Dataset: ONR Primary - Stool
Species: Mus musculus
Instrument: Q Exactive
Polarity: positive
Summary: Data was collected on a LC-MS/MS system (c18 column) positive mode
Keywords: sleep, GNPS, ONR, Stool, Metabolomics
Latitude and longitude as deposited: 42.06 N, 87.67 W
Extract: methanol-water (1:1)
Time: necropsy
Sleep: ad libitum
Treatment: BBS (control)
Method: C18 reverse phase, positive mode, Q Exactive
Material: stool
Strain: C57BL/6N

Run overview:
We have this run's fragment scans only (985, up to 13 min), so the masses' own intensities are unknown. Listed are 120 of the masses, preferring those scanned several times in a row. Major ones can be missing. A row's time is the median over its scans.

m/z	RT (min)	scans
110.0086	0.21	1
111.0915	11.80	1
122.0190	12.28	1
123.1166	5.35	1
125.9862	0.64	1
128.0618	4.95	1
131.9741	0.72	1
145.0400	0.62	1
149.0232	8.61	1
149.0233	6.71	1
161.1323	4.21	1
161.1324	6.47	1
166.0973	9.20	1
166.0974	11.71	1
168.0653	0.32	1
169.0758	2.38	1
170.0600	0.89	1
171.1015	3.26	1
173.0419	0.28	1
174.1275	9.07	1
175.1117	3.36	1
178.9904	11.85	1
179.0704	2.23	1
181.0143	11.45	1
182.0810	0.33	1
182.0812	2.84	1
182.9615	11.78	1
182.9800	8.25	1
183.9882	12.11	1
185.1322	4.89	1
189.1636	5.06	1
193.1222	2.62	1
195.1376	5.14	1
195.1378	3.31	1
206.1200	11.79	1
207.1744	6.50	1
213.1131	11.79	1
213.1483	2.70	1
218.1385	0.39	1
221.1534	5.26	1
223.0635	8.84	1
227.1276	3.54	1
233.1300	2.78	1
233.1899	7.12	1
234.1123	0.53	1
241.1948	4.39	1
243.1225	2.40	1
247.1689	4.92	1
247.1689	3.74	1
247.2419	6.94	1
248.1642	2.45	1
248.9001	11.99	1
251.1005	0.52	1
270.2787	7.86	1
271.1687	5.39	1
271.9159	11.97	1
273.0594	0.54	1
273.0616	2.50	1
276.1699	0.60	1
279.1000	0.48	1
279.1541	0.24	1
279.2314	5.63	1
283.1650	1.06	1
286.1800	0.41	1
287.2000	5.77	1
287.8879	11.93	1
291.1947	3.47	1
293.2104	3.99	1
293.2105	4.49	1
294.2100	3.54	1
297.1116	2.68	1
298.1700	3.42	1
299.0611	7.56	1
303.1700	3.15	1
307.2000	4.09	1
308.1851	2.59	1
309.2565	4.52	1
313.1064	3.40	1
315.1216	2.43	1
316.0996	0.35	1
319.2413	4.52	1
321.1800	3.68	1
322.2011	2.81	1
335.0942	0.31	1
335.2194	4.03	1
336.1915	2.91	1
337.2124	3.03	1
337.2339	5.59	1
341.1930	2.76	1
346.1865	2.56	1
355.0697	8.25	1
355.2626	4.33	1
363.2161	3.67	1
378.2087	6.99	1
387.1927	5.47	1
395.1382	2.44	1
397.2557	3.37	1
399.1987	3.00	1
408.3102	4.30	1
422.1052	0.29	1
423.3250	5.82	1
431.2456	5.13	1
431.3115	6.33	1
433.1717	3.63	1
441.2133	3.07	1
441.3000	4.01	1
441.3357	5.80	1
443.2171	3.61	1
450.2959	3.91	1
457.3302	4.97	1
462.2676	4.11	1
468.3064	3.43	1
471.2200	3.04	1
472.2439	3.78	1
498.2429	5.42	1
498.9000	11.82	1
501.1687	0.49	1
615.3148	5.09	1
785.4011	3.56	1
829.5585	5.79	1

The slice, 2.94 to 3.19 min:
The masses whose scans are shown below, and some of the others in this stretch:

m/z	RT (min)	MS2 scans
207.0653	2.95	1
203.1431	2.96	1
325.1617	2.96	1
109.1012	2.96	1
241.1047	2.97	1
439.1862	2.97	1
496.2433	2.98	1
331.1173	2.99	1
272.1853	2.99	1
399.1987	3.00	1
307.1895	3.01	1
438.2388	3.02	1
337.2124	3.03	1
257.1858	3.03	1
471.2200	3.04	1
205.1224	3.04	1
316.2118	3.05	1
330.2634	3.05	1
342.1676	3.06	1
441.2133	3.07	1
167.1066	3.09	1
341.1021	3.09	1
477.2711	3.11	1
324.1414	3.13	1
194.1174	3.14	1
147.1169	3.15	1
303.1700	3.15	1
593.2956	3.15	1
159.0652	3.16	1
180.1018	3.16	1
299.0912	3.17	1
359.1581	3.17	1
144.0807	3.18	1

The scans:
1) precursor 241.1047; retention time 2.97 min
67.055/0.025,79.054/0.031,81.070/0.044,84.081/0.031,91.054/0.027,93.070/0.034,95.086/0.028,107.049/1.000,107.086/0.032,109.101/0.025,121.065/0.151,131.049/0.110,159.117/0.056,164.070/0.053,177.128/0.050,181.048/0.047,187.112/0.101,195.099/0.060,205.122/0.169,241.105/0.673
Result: Tentative composition C10H18NaO5+. Another ion of the same compound would help confirm this.

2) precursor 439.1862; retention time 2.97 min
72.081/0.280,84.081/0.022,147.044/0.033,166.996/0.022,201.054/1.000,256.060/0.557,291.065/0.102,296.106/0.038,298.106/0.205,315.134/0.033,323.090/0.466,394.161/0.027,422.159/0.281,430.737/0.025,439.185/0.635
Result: Precursor loses NH3 to 422.159. Likely formula C24H26N2O6 ([M+H]+, ion C24H27N2O6+).

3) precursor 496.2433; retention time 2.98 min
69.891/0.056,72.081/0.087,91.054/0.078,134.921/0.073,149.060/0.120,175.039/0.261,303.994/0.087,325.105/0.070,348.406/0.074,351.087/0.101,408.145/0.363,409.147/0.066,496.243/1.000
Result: Tentative composition C27H34N3O6+.
Possible structures for C27H33N3O6 [M+H]+ (probability):
- COc1cc2cc(OC)c1C=CC(=O)NCCCCNCCCNC(=O)C=Cc1ccc(O)c(c1)O2, p=0.11
- COc1ccc2cc1Oc1cc(cc(OC)c1O)C=CC(=O)NCCCCNCCCNC(=O)C=C2, p=0.08
- COc1c2ccc(c1OC)Oc1cc(ccc1O)C=CC(=O)NCCCNCCCCNC(=O)C=C2, p=0.06
- COc1cc2ccc1Oc1cc(cc(OC)c1O)C=CC(=O)NCCCCNCCCNC(=O)C=C2 (in silico), p=0.04
- COc1cc2ccc1Oc1cc(cc(OC)c1O)C=CC(=O)NCCCNCCCCNC(=O)C=C2 (in silico), p=0.03
- not listed, p=0.68

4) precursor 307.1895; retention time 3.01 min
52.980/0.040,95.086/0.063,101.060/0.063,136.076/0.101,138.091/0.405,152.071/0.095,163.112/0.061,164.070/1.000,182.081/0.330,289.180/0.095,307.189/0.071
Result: The ion is C18H27O4+. A better scan would help confirm this. Some main peaks are unassigned, so the spectrum may be mixed.

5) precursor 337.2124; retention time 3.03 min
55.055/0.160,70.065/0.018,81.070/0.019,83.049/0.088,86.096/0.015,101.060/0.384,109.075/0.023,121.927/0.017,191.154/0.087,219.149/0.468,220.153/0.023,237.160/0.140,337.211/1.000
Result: Tentative composition C18H29N2O4+. A better scan would help confirm this.

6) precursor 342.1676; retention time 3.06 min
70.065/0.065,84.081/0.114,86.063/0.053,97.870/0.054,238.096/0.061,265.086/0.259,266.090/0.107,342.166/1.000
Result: Tentative composition C18H25NNaO4+. A better scan would help confirm this.

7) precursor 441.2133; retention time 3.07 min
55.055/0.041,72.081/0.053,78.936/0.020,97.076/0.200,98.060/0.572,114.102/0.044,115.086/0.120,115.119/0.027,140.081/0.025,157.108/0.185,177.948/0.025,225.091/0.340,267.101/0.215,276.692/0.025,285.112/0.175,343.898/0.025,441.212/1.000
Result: Likely formula C23H28N4O5 ([M+H]+, ion C23H29N4O5+).
Possible structures for C23H28N4O5 [M+H]+ (probability):
- N=C(N)NCCCCNC(=O)C1c2cc(CCC(=O)O)ccc2OC1c1ccc(O)cc1 (in silico), p=0.13
- N=C(N)NCCCCNC(=O)C1C(c2ccc(O)cc2)C(C(=O)O)C1c1ccc(O)cc1 (in silico), p=0.03
- not listed, p=0.84

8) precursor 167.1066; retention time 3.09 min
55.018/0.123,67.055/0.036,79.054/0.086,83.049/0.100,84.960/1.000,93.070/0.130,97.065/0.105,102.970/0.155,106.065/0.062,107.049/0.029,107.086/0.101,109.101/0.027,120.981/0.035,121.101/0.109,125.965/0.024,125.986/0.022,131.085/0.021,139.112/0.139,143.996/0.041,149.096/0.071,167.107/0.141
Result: Precursor loses CO to 139.112, CH2O2 to 121.101, C2H4O2 to 107.086. The ion is C10H15O2+. Some main peaks are unassigned, so the spectrum may be mixed.

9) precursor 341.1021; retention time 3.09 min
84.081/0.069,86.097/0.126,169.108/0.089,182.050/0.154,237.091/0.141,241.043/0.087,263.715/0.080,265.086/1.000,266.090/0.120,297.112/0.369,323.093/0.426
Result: Precursor loses CO2 to 297.112. By mass alone: 169.108 C7H13N4O+, 86.097 C5H12N+, 84.081 C5H10N+. Formula: undetermined. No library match.

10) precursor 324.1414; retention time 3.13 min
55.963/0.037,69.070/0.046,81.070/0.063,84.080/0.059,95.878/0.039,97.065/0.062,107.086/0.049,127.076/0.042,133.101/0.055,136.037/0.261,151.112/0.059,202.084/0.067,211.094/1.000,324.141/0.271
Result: Tentative composition C14H23NNaO6+.

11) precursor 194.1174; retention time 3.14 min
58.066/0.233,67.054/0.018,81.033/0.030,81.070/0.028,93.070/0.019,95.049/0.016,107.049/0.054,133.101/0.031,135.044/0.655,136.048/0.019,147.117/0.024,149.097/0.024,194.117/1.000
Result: Precursor loses C3H9N to 135.044. [M]+ of C11H16NO2; a weak lead is (4-carboxyphenyl)methyl-trimethylazanium, C[N+](C)(C)Cc1ccc(C(=O)O)cc1 or something close to it.
Possible structures for C11H16NO2 [M]+ (probability):
- (4-carboxyphenyl)methyl-trimethylazanium, C[N+](C)(C)Cc1ccc(C(=O)O)cc1, p=0.49
- (3-carboxyphenyl)methyl-trimethylazanium, C[N+](C)(C)Cc1cccc(C(=O)O)c1, p=0.06
- not listed, p=0.45

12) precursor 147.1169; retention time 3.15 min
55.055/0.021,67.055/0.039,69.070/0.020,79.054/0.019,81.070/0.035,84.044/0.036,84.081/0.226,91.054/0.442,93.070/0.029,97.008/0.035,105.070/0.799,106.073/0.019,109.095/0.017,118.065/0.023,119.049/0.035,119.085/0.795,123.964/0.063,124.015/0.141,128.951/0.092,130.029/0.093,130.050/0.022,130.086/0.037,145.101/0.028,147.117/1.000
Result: Precursor loses C2H4 to 119.085, C3H6 to 105.070, C4H8 to 91.054. By mass alone: 119.085 C9H11+, 105.070 C8H9+, 91.054 C7H7+. Often a marker: 91.054 (benzyl or tropylium); isomers are possible. Formula: undetermined. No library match.

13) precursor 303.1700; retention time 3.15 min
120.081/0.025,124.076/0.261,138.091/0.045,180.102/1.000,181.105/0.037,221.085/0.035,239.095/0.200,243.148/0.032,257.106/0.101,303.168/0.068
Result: Peaks explained: 180.102 C10H14NO2+, 138.091 C8H12NO+, 124.076 C7H10NO+. Tentative composition C17H23N2O3+.

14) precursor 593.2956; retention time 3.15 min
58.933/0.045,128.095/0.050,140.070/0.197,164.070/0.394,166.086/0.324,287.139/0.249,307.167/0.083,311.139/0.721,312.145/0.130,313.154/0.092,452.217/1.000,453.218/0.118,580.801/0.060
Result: Likely formula C32H40N4O7 ([M+H]+, ion C32H41N4O7+). Class: Tetrapyrroles and derivatives.

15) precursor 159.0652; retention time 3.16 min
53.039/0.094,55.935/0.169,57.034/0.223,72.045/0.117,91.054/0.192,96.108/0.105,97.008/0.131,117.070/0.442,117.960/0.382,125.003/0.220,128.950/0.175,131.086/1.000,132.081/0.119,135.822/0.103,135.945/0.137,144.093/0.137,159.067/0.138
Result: Tentative composition C7H11O4+. A better scan would help confirm this.

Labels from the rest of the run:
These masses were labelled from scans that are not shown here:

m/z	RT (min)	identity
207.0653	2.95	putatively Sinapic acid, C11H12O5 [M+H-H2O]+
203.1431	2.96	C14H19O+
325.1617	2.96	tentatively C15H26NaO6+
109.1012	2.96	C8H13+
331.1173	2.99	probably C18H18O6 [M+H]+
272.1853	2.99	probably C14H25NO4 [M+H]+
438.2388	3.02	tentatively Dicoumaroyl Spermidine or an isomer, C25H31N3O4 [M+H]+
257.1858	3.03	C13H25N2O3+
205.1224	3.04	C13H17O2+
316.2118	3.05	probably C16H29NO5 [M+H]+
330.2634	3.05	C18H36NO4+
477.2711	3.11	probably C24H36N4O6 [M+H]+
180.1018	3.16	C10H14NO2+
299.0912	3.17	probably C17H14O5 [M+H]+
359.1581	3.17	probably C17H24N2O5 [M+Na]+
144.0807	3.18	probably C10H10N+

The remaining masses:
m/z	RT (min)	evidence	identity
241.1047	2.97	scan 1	tentatively C10H18NaO5+
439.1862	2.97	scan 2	probably C24H26N2O6 [M+H]+
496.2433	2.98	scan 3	tentatively C27H34N3O6+
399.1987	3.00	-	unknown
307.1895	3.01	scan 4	probably C18H27O4+ (the spectrum may be mixed)
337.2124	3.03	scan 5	tentatively C18H29N2O4+
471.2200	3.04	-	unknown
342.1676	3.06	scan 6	tentatively C18H25NNaO4+
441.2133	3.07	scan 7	probably C23H28N4O5 [M+H]+
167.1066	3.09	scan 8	probably C10H15O2+ (the spectrum may be mixed)
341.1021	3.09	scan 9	unknown
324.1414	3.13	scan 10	tentatively C14H23NNaO6+
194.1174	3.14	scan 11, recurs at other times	tentatively (4-carboxyphenyl)methyl-trimethylazanium or an isomer, C11H16NO2 [M]+, usually a lab contaminant (perhaps background, or a peak's tail)
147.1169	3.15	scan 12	unknown
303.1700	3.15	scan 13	tentatively C17H23N2O3+
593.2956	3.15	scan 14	probably C32H40N4O7 [M+H]+
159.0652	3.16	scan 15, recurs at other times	tentatively C7H11O4+ (perhaps background, or a peak's tail)